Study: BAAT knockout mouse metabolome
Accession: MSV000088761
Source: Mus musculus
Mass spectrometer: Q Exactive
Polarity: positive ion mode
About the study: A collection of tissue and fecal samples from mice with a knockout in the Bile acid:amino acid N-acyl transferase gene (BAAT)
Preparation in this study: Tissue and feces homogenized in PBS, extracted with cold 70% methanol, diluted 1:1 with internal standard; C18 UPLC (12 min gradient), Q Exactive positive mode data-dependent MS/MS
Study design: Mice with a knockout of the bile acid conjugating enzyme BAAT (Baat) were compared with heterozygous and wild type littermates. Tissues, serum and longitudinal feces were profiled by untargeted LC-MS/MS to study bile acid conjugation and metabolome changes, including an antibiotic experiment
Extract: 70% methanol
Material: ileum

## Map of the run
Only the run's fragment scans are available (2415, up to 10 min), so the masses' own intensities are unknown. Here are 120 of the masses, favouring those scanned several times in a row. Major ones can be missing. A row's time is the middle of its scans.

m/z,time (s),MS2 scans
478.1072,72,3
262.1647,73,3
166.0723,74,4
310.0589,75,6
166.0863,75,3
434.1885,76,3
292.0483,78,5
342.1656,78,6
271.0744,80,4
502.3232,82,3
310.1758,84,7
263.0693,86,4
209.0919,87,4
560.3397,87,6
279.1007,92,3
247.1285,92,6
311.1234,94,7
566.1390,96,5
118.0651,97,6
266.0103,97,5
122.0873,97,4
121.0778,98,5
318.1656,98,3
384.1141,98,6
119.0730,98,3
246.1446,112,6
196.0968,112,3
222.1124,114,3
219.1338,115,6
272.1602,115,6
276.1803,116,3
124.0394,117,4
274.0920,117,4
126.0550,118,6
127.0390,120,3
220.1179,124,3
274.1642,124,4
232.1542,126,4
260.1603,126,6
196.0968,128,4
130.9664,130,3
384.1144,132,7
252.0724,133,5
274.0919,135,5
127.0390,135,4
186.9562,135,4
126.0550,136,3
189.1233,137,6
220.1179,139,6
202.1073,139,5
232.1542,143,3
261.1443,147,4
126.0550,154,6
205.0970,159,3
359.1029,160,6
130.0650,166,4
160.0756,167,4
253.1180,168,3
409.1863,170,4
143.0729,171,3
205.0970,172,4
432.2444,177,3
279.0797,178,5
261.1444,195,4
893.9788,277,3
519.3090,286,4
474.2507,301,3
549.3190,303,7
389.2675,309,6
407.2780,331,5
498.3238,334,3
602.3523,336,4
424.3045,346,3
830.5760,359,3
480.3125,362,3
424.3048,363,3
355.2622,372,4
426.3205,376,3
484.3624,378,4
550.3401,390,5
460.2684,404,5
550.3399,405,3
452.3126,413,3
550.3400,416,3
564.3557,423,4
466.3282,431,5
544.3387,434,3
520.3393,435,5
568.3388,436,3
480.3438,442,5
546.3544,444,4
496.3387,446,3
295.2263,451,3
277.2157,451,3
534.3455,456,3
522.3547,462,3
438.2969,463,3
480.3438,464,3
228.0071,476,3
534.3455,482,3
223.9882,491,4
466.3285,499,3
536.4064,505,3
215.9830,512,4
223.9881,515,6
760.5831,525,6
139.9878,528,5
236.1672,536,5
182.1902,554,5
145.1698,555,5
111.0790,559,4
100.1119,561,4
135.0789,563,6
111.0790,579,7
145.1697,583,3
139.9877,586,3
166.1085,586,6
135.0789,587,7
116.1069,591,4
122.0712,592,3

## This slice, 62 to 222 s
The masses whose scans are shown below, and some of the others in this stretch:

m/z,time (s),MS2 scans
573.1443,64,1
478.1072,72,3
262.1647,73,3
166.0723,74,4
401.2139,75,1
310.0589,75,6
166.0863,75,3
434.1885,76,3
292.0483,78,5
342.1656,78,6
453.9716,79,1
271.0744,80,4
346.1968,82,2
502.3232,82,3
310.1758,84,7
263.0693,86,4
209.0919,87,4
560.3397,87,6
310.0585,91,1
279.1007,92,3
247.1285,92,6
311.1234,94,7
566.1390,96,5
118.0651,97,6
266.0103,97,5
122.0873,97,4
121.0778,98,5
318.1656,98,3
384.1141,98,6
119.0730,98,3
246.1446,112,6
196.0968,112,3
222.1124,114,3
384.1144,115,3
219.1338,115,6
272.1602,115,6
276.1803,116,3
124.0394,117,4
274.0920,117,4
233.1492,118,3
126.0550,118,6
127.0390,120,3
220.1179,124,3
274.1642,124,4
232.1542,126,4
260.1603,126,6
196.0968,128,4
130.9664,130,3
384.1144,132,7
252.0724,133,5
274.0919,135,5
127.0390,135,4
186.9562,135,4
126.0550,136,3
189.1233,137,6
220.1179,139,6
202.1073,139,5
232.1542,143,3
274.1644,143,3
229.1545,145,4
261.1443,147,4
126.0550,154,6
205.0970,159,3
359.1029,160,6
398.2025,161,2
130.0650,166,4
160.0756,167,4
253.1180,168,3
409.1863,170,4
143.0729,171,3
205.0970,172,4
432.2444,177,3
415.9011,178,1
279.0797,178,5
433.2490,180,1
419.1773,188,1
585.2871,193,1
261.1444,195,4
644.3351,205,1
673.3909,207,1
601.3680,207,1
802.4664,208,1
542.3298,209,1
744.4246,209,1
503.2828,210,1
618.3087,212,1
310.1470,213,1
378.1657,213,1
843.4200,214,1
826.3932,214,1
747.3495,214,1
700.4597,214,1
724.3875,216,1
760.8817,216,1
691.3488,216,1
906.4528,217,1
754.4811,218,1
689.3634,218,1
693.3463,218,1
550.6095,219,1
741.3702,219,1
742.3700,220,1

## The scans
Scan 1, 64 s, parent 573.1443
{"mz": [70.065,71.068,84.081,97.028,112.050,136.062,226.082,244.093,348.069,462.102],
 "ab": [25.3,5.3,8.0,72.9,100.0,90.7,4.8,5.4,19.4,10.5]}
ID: [M+H]+ of C19H25N8O11P; a weak lead is Nc1ccn(C2OC(CO)C(O)C2OP(=O)(O)OCC2OC(n3cnc4c(N)ncnc43)C(O)C2O)c(=O)n1 or something close to it. Likely class: Pyrimidine nucleotides.
Peak assignments: m/z 70.065 C4H8N+; m/z 84.081 C5H10N+; m/z 97.028 C5H5O2+; m/z 112.050 C4H6N3O+; m/z 136.062 C5H6N5+; m/z 244.093 C9H14N3O5+; m/z 462.102 C15H21N5O10P+

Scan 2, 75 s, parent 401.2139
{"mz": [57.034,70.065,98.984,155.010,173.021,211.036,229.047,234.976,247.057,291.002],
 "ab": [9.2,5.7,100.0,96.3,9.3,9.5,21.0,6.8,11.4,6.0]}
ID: The ion is C16H29N6O6+. A better scan would help confirm this.

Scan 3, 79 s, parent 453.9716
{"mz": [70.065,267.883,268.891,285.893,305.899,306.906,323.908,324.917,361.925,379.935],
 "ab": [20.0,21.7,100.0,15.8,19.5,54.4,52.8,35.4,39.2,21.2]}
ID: Likely inorganic or metal-containing ion.

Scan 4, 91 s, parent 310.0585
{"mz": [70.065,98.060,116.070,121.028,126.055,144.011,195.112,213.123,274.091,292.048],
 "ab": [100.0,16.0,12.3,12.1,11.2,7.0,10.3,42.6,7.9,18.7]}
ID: Probably not a sample metabolite as such: calcium adduct ion, CaC12H16NO6+.

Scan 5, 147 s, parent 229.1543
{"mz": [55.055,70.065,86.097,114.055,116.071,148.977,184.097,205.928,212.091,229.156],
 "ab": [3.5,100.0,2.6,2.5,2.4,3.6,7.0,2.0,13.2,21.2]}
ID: C11H21N2O3+; most likely C11H20N2O3 as [M+H]+. No structure assigned. Likely class: Carboxylic acids and derivatives.
Peak assignments: m/z 70.065 C4H8N+; m/z 184.097 C9H14NO3+ (C2H7N lost); m/z 229.156 C11H21N2O3+ (precursor)
Ranked candidates for C11H20N2O3 [M+H]+: 1-(6-aminohexanoyl)pyrrolidine-2-carboxylic acid, NCCCCCC(=O)N1CCCC1C(=O)O (in silico) 0.10; not listed 0.90

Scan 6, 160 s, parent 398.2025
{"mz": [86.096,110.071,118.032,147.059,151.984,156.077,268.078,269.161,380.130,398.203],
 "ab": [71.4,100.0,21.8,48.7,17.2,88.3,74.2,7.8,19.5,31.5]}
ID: Small ions: 156.077 C6H10N3O2+, 110.071 C5H8N3+, 86.096 C5H12N+. Commonly read as 110.071 (histidine immonium), 86.096 (leucine or isoleucine immonium), though other structures fit.

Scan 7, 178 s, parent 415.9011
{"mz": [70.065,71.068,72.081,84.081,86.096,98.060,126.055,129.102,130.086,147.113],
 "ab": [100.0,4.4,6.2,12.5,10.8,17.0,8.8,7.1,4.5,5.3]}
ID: Small ions: 147.113 C6H15N2O2+, 129.102 C6H13N2O+, 126.055 C6H8NO2+, 98.060 C5H8NO+, 86.096 C5H12N+, 84.081 C5H10N+, 72.081 C4H10N+, 70.065 C4H8N+. Commonly read as 70.065 (proline immonium), though other structures fit.

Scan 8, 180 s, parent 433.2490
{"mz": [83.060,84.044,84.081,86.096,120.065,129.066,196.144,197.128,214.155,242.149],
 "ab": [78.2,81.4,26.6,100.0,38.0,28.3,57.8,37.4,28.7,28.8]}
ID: Best ion formula, uncertain: C18H34N5O7+. The selected precursor is its M+1 isotope peak.

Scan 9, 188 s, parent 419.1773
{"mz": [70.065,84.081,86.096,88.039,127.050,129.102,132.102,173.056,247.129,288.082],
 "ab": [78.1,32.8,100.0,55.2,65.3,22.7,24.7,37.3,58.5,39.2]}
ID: C16H27N4O9+; most likely C16H26N4O9 as [M+H]+. No structure assigned. Likely class: Polypeptides.
Peak assignments: m/z 70.065 C4H8N+; m/z 84.081 C5H10N+; m/z 86.096 C5H12N+; m/z 88.039 C3H6NO2+; m/z 127.050 C5H7N2O2+; m/z 129.102 C6H13N2O+; m/z 132.102 C6H14NO2+; m/z 173.056 C6H9N2O4+; m/z 247.129 C10H19N2O5+; m/z 288.082 C10H14N3O7+
Ranked candidates for C16H26N4O9 [M+H]+: CCC(C)C(NC(=O)C(CC(=O)O)NC(=O)C(CC(=O)O)NC(=O)CN)C(=O)O (in silico) 0.08; CC(C)CC(NC(=O)C(CC(=O)O)NC(=O)C(CC(=O)O)NC(=O)CN)C(=O)O (in silico) 0.06; not listed 0.86

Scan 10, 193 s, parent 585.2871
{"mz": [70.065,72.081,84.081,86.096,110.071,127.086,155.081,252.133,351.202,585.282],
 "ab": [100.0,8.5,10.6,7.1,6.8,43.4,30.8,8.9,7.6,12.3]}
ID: C25H41N6O10+; most likely C25H40N6O10 as [M+H]+. No structure assigned. Likely class: Polypeptides.
Peak assignments: m/z 70.065 C4H8N+; m/z 72.081 C4H10N+; m/z 84.081 C5H10N+; m/z 86.096 C5H12N+; m/z 110.071 C5H8N3+; m/z 127.086 C6H11N2O+; m/z 155.081 C7H11N2O2+; m/z 252.133 C12H18N3O3+; m/z 585.282 C25H41N6O10+ (precursor)
Ranked candidates for C25H40N6O10 [M+H]+: CC(C)C(NC(=O)C1CCCN1C(=O)C1CCCN1C(=O)CN)C(=O)NC(CO)C(=O)NC(CCC(=O)O)C(=O)O (in silico) 0.21; not listed 0.79

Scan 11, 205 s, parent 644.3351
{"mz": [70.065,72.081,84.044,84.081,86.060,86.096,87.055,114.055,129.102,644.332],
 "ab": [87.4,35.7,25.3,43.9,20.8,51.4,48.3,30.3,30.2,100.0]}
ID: C26H46N9O10+; most likely C26H45N9O10 as [M+H]+. No structure assigned.
Peak assignments: m/z 70.065 C4H8N+; m/z 72.081 C4H10N+; m/z 84.044 C4H6NO+; m/z 84.081 C5H10N+; m/z 86.060 C4H8NO+; m/z 86.096 C5H12N+; m/z 87.055 C3H7N2O+; m/z 114.055 C5H8NO2+; m/z 129.102 C6H13N2O+; m/z 644.332 C26H46N9O10+ (precursor)

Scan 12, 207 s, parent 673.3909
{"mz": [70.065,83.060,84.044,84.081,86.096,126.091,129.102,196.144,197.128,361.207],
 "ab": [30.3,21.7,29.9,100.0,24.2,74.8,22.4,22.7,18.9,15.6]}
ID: Small ions: 129.102 C6H13N2O+, 126.091 C7H12NO+, 86.096 C5H12N+, 84.081 C5H10N+, 84.044 C4H6NO+, 83.060 C4H7N2+, 70.065 C4H8N+. Commonly read as 86.096 (leucine or isoleucine immonium), 84.081 (lysine or pipecolate immonium), 84.044 (glutamate or glutamine fragment), though other structures fit. Tentative formulas, best first: C34H53N6O8+ 0.36.

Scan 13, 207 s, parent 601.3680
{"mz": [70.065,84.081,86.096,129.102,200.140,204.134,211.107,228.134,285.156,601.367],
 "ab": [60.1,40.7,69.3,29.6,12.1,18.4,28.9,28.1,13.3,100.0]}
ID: C26H49N8O8+; most likely C26H48N8O8 as [M+H]+. No structure assigned.
Peak assignments: m/z 70.065 C4H8N+; m/z 84.081 C5H10N+; m/z 86.096 C5H12N+; m/z 129.102 C6H13N2O+; m/z 200.140 C9H18N3O2+; m/z 204.134 C8H18N3O3+; m/z 211.107 C10H15N2O3+; m/z 228.134 C10H18N3O3+; m/z 601.367 C26H49N8O8+ (precursor)

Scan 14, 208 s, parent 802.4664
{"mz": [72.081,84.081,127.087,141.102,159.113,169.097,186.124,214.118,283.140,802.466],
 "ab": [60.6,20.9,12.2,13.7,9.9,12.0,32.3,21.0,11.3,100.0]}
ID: Small ions: 169.097 C8H13N2O2+, 159.113 C7H15N2O2+, 141.102 C7H13N2O+, 127.087 C6H11N2O+, 84.081 C5H10N+, 72.081 C4H10N+. Commonly read as 84.081 (lysine or pipecolate immonium), though other structures fit.

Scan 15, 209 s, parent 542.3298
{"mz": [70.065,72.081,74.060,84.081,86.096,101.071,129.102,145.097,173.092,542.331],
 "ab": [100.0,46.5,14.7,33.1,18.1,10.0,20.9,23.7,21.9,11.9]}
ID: Best ion formula, uncertain: C24H44N7O7+. This ion alone may not settle the call.
Peak assignments: m/z 70.065 C4H8N+; m/z 72.081 C4H10N+; m/z 74.060 C3H8NO+; m/z 84.081 C5H10N+; m/z 86.096 C5H12N+; m/z 101.071 C4H9N2O+; m/z 129.102 C6H13N2O+; m/z 145.097 C6H13N2O2+; m/z 173.092 C7H13N2O3+; m/z 542.331 C24H44N7O7+ (precursor)

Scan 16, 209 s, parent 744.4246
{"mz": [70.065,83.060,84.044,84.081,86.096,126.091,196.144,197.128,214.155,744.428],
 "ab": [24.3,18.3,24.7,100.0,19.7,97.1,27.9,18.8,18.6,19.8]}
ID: Best ion formula, uncertain: C32H58N9O11+.
Peak assignments: m/z 70.065 C4H8N+; m/z 83.060 C4H7N2+; m/z 84.044 C4H6NO+; m/z 84.081 C5H10N+; m/z 86.096 C5H12N+; m/z 126.091 C7H12NO+; m/z 196.144 C10H18N3O+; m/z 197.128 C10H17N2O2+; m/z 214.155 C10H20N3O2+; m/z 744.428 C32H58N9O11+ (precursor)

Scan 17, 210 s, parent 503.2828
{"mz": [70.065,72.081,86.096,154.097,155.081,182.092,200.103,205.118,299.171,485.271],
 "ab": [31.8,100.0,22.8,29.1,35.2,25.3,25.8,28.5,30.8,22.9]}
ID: C21H39N6O8+; most likely C21H38N6O8 as [M+H]+. No structure assigned. Likely class: Carboxylic acids and derivatives.
Peak assignments: m/z 70.065 C4H8N+; m/z 72.081 C4H10N+; m/z 86.096 C5H12N+; m/z 154.097 C7H12N3O+; m/z 155.081 C7H11N2O2+; m/z 182.092 C8H12N3O2+; m/z 200.103 C8H14N3O3+; m/z 205.118 C8H17N2O4+; m/z 485.271 C21H37N6O7+ (H2O lost)
Ranked candidates for C21H38N6O8 [M+H]+: CC(NC(=O)C(N)CCC(N)=O)C(=O)NC(C(=O)NC(CO)C(=O)NC(C(=O)O)C(C)C)C(C)C (in silico) 0.22; not listed 0.78

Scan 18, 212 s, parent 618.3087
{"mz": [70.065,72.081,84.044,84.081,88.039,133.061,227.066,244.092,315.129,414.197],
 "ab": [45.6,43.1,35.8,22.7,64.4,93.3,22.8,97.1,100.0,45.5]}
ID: C25H44N7O11+; most likely C25H43N7O11 as [M+H]+. No structure assigned. Likely class: Carboxylic acids and derivatives.
Peak assignments: m/z 70.065 C4H8N+; m/z 72.081 C4H10N+; m/z 84.044 C4H6NO+; m/z 84.081 C5H10N+; m/z 88.039 C3H6NO2+; m/z 133.061 C4H9N2O3+; m/z 227.066 C9H11N2O5+; m/z 244.092 C9H14N3O5+
Ranked candidates for C25H43N7O11 [M+H]+: CC(NC(=O)C(CCC(N)=O)NC(=O)C(N)CC(=O)O)C(=O)NC(C(=O)NC(CO)C(=O)NC(C(=O)O)C(C)C)C(C)C (in silico) 0.15; not listed 0.85

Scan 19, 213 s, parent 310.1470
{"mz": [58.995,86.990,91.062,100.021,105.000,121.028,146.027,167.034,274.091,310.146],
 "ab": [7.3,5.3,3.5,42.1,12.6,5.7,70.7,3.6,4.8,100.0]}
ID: Tentative formulas, best first: C16H24NO3S+ 0.76. If right, neutral C16H23NO3S, [M+H]+. Under C16H24NO3S+: peaks explained: 146.027 C5H8NO2S+, 121.028 C7H5O2+, 105.000 C3H5O2S+, 100.021 C4H6NS+, 86.990 C3H3OS+, 58.995 C2H3S+.

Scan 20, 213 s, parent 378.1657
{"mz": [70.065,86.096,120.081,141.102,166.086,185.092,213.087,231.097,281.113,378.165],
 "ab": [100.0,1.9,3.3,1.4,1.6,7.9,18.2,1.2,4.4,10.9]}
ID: [M+H]+ of C18H23N3O6; probably Pro-Asp-Phe, O=C(O)CC(NC(=O)C1CCCN1)C(=O)NC(Cc1ccccc1)C(=O)O or a near isomer. Likely class: Peptidomimetics.
Peak assignments: m/z 70.065 C4H8N+; m/z 185.092 C8H13N2O3+; m/z 213.087 C9H13N2O4+; m/z 281.113 C13H17N2O5+ (C5H7NO lost); m/z 378.165 C18H24N3O6+ (precursor)

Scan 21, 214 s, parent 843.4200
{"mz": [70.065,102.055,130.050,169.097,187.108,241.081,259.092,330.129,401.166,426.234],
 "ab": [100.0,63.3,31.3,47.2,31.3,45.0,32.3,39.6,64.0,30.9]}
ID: Best ion formula, uncertain: C35H59N10O14+. This ion alone may not settle the call.
Peak assignments: m/z 70.065 C4H8N+; m/z 102.055 C4H8NO2+; m/z 130.050 C5H8NO3+; m/z 169.097 C8H13N2O2+; m/z 187.108 C8H15N2O3+; m/z 241.081 C10H13N2O5+; m/z 259.092 C10H15N2O6+; m/z 330.129 C13H20N3O7+

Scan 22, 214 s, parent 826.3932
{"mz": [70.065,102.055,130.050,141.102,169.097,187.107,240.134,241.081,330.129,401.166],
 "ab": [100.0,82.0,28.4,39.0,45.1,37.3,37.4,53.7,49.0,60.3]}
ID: C35H56N9O14+; most likely C35H55N9O14 as [M+H]+. No structure assigned.
Peak assignments: m/z 70.065 C4H8N+; m/z 102.055 C4H8NO2+; m/z 130.050 C5H8NO3+; m/z 141.102 C7H13N2O+; m/z 169.097 C8H13N2O2+; m/z 187.107 C8H15N2O3+; m/z 240.134 C11H18N3O3+; m/z 241.081 C10H13N2O5+
Ranked candidates for C35H55N9O14 [M+H]+: CC(=O)NC(CO)C(=O)NC(CCC(=O)O)C(=O)NC(C)C(=O)NC(C)C(=O)N1CCCC1C(=O)NC(C)C(=O)NC(C)C(=O)N1CCCC1C(=O)NC(C)C(=O)O (in silico) 0.21; not listed 0.79

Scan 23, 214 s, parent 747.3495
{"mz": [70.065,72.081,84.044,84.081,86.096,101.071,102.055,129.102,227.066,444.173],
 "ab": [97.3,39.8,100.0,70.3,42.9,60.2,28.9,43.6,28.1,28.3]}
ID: Best ion formula, uncertain: C30H51N8O14+.
Peak assignments: m/z 70.065 C4H8N+; m/z 72.081 C4H10N+; m/z 84.044 C4H6NO+; m/z 84.081 C5H10N+; m/z 86.096 C5H12N+; m/z 101.071 C4H9N2O+; m/z 102.055 C4H8NO2+; m/z 129.102 C6H13N2O+; m/z 227.066 C9H11N2O5+; m/z 444.173 C17H26N5O9+

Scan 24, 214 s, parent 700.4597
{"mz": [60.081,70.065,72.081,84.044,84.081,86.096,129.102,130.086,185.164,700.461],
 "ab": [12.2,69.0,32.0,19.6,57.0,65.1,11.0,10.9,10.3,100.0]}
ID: Small ions: 130.086 C6H12NO2+, 129.102 C6H13N2O+, 86.096 C5H12N+, 84.081 C5H10N+, 84.044 C4H6NO+, 72.081 C4H10N+, 70.065 C4H8N+, 60.081 C3H10N+. Commonly read as 86.096 (leucine or isoleucine immonium), 84.081 (lysine or pipecolate immonium), 84.044 (glutamate or glutamine fragment), though other structures fit.

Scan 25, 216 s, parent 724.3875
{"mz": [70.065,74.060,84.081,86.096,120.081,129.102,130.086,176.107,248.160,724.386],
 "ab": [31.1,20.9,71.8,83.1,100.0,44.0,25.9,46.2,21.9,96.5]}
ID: C33H54N7O11+; most likely C33H53N7O11 as [M+H]+. No structure assigned.
Peak assignments: m/z 70.065 C4H8N+; m/z 74.060 C3H8NO+; m/z 84.081 C5H10N+; m/z 86.096 C5H12N+; m/z 120.081 C8H10N+; m/z 129.102 C6H13N2O+; m/z 130.086 C6H12NO2+; m/z 176.107 C11H14NO+; m/z 248.160 C10H22N3O4+; m/z 724.386 C33H54N7O11+ (precursor)

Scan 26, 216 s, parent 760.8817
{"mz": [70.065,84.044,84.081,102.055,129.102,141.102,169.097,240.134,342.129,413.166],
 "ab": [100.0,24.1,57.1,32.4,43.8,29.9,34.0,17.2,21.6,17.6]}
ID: Small ions: 169.097 C8H13N2O2+, 141.102 C7H13N2O+, 129.102 C6H13N2O+, 102.055 C4H8NO2+, 84.081 C5H10N+, 84.044 C4H6NO+, 70.065 C4H8N+. Commonly read as 84.081 (lysine or pipecolate immonium), 84.044 (glutamate or glutamine fragment), 70.065 (proline immonium), though other structures fit.

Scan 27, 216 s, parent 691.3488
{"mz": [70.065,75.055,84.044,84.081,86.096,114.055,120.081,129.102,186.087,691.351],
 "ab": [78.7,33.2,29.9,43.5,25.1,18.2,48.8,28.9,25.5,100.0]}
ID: C30H47N10O9+; most likely C30H46N10O9 as [M+H]+. No structure assigned. Likely class: Polypeptides.
Peak assignments: m/z 70.065 C4H8N+; m/z 75.055 C2H7N2O+; m/z 84.044 C4H6NO+; m/z 84.081 C5H10N+; m/z 86.096 C5H12N+; m/z 114.055 C5H8NO2+; m/z 120.081 C8H10N+; m/z 129.102 C6H13N2O+; m/z 186.087 C7H12N3O3+; m/z 691.351 C30H47N10O9+ (precursor)
Ranked candidates for C30H46N10O9 [M+H]+: CC(=O)NC(C)C(=O)NCC(=O)NC(CCC(N)=O)C(=O)NC(C)C(=O)NC(Cc1ccccc1)C(=O)NC(CCCNC(=N)N)C(=O)O (in silico) 0.22; not listed 0.78

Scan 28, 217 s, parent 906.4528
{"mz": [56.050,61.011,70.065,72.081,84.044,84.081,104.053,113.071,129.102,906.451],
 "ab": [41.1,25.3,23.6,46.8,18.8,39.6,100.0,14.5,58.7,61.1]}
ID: Small ions: 129.102 C6H13N2O+, 113.071 C5H9N2O+, 84.081 C5H10N+, 84.044 C4H6NO+, 72.081 C4H10N+, 70.065 C4H8N+, 56.050 C3H6N+. Commonly read as 84.081 (lysine or pipecolate immonium), 84.044 (glutamate or glutamine fragment), 70.065 (proline immonium), though other structures fit.

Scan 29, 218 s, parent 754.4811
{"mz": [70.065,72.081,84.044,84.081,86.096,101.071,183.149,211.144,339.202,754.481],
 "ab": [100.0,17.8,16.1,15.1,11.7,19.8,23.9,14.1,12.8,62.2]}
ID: C35H64N9O9+; most likely C35H63N9O9 as [M+H]+. No structure assigned. Likely class: Polypeptides.
Peak assignments: m/z 70.065 C4H8N+; m/z 72.081 C4H10N+; m/z 84.044 C4H6NO+; m/z 84.081 C5H10N+; m/z 86.096 C5H12N+; m/z 101.071 C4H9N2O+; m/z 183.149 C10H19N2O+; m/z 211.144 C11H19N2O2+; m/z 754.481 C35H64N9O9+ (precursor)

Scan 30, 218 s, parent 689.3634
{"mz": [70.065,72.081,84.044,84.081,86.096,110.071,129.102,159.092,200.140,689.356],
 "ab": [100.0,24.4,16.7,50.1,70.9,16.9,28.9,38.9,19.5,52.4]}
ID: Small ions: 159.092 C10H11N2+, 129.102 C6H13N2O+, 110.071 C5H8N3+, 86.096 C5H12N+, 84.081 C5H10N+, 84.044 C4H6NO+, 72.081 C4H10N+, 70.065 C4H8N+. Commonly read as 159.092 (tryptophan immonium), 110.071 (histidine immonium), 86.096 (leucine or isoleucine immonium), though other structures fit. Tentative formulas, best first: C36H53N2O11+ 0.16.

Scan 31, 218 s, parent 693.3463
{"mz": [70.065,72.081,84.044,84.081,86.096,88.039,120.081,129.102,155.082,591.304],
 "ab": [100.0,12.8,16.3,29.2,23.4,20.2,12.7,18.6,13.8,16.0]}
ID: Small ions: 155.082 C7H11N2O2+, 129.102 C6H13N2O+, 120.081 C8H10N+, 88.039 C3H6NO2+, 86.096 C5H12N+, 84.081 C5H10N+, 84.044 C4H6NO+, 72.081 C4H10N+, 70.065 C4H8N+. Commonly read as 86.096 (leucine or isoleucine immonium), 84.081 (lysine or pipecolate immonium), 84.044 (glutamate or glutamine fragment), though other structures fit.

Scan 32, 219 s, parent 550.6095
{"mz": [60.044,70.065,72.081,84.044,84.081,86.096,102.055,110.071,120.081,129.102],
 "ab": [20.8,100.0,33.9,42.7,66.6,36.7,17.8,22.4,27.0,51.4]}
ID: Small ions: 129.102 C6H13N2O+, 120.081 C8H10N+, 110.071 C5H8N3+, 102.055 C4H8NO2+, 86.096 C5H12N+, 84.081 C5H10N+, 84.044 C4H6NO+, 72.081 C4H10N+, 70.065 C4H8N+, 60.044 C2H6NO+. Commonly read as 120.081 (phenylalanine immonium), 110.071 (histidine immonium), 86.096 (leucine or isoleucine immonium), though other structures fit.

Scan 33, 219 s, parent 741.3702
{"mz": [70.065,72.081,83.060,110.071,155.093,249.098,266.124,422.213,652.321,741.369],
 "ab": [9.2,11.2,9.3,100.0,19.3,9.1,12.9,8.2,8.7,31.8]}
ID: C31H53N10O9S+; most likely C31H52N10O9S as [M+H]+. No structure assigned. Likely class: Carboxylic acids and derivatives.
Peak assignments: m/z 70.065 C4H8N+; m/z 72.081 C4H10N+; m/z 83.060 C4H7N2+; m/z 110.071 C5H8N3+; m/z 155.093 C6H11N4O+; m/z 652.321 C28H46N9O7S+ (C3H7NO2 lost); m/z 741.369 C31H53N10O9S+ (precursor)

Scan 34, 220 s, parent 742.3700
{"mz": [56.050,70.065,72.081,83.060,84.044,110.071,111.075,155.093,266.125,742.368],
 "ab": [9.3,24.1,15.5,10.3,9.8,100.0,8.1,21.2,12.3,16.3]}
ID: Best ion formula, uncertain: C31H52N9O12+. A better scan would help confirm this.
Peak assignments: m/z 56.050 C3H6N+; m/z 70.065 C4H8N+; m/z 72.081 C4H10N+; m/z 83.060 C4H7N2+; m/z 84.044 C4H6NO+; m/z 110.071 C5H8N3+; m/z 155.093 C6H11N4O+; m/z 266.125 C11H16N5O3+; m/z 742.368 C31H52N9O12+ (precursor)

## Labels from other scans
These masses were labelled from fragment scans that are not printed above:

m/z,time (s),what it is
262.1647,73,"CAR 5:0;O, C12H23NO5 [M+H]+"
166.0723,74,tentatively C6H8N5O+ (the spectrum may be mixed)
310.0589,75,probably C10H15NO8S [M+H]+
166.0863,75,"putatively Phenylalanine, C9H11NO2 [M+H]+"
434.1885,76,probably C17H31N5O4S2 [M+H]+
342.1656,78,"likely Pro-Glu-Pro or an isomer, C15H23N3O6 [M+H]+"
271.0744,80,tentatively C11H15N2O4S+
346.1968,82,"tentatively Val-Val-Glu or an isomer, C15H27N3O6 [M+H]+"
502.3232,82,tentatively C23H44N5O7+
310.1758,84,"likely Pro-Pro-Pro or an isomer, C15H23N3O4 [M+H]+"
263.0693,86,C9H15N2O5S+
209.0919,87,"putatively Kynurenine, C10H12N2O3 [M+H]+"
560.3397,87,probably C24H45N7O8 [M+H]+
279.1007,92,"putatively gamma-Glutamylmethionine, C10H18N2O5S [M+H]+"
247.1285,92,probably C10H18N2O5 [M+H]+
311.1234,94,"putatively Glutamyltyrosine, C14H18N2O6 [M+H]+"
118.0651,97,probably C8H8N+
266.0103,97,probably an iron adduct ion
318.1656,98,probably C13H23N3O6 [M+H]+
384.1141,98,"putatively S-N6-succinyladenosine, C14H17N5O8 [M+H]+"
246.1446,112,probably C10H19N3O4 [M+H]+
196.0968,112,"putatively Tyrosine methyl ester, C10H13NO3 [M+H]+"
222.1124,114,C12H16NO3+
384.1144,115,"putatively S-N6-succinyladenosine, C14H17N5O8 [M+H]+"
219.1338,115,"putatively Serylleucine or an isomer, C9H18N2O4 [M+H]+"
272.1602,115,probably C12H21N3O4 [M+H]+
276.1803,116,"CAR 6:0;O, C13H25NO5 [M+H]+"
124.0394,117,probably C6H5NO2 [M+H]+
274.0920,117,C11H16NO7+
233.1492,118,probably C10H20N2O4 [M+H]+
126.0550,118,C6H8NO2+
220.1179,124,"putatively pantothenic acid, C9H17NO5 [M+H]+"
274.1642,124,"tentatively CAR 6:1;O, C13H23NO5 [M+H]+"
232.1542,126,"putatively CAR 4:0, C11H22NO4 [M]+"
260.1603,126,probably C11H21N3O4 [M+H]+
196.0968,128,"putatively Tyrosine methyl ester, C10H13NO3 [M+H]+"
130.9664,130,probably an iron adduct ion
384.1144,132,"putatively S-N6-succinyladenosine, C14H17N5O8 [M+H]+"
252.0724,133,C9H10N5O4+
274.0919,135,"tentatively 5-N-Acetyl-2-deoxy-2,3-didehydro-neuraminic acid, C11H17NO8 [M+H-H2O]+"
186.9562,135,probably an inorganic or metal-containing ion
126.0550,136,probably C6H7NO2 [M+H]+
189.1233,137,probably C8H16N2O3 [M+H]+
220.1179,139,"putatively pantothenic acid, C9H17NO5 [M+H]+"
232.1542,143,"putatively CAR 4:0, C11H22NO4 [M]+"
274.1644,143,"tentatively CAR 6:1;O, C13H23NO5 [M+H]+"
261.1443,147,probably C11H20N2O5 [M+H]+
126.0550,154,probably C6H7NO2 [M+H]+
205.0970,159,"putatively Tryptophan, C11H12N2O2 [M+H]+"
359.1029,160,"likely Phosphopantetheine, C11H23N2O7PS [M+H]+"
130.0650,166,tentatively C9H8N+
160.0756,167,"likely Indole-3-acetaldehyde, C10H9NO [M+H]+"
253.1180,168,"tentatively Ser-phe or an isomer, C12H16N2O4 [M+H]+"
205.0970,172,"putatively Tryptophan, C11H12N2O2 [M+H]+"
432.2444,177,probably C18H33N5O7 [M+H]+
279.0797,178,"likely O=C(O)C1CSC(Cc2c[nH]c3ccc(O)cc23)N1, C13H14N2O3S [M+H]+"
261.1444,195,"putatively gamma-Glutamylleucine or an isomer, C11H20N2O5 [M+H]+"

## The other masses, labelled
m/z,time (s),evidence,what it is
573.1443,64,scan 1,"tentatively Nc1ccn(C2OC(CO)C(O)C2OP(=O)(O)OCC2OC(n3cnc4c(N)ncnc43)C(O)C2O)c(=O)n1 or an isomer, C19H25N8O11P [M+H]+"
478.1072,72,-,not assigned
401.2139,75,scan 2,probably C16H29N6O6+
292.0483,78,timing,probably [M+H-H2O]+ of the molecule that gives 310.0589 (C10H15NO8S)
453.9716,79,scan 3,probably an inorganic or metal-containing ion
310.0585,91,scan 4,probably a calcium adduct ion
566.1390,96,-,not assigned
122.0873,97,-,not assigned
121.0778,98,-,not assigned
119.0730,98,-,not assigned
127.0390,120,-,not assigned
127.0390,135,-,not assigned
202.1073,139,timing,probably [M+H-H2O]+ of the molecule that gives 220.1179 (putatively pantothenic acid)
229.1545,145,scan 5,probably C11H20N2O3 [M+H]+
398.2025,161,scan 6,not assigned
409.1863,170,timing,probably [2M+H]+ of the molecule that gives 205.0970 (putatively Tryptophan)
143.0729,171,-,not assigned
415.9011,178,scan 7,not assigned
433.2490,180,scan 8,perhaps an isotope peak of C18H34N5O7+
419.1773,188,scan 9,probably C16H26N4O9 [M+H]+
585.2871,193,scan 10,probably C25H40N6O10 [M+H]+
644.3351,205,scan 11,probably C26H45N9O10 [M+H]+
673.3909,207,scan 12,not assigned
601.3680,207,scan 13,probably C26H48N8O8 [M+H]+
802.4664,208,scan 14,not assigned
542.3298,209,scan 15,tentatively C24H44N7O7+
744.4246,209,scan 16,tentatively C32H58N9O11+
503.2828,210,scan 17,probably C21H38N6O8 [M+H]+
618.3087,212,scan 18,probably C25H43N7O11 [M+H]+
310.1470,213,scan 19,not assigned
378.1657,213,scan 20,"likely Pro-Asp-Phe or an isomer, C18H23N3O6 [M+H]+"
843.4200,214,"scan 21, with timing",probably [M+NH4]+ of the molecule that gives 826.3932 (C35H55N9O14)
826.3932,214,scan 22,probably C35H55N9O14 [M+H]+
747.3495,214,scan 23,tentatively C30H51N8O14+
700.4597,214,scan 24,not assigned
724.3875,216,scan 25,probably C33H53N7O11 [M+H]+
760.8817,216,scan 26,not assigned
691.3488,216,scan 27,probably C30H46N10O9 [M+H]+
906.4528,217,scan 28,not assigned
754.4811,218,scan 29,probably C35H63N9O9 [M+H]+
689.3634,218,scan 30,not assigned
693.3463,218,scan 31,not assigned
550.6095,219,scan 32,not assigned
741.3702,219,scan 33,probably C31H52N10O9S [M+H]+
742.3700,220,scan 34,tentatively C31H52N9O12+

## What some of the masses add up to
- At 75 s, 2 masses probably come from one molecule, C10H15NO8S: 310.0589 [M+H]+ and 292.0483 [M+H-H2O]+.
- At 139 s, 2 masses probably come from one molecule, putatively pantothenic acid (C9H17NO5): 220.1179 [M+H]+ and 202.1073 [M+H-H2O]+.
- At 172 s, 2 masses probably come from one molecule, putatively Tryptophan (C11H12N2O2): 205.0970 [M+H]+ and 409.1863 [2M+H]+.
- At 214 s, 2 masses probably come from one molecule, C35H55N9O14: 826.3932 [M+H]+ and 843.4200 [M+NH4]+.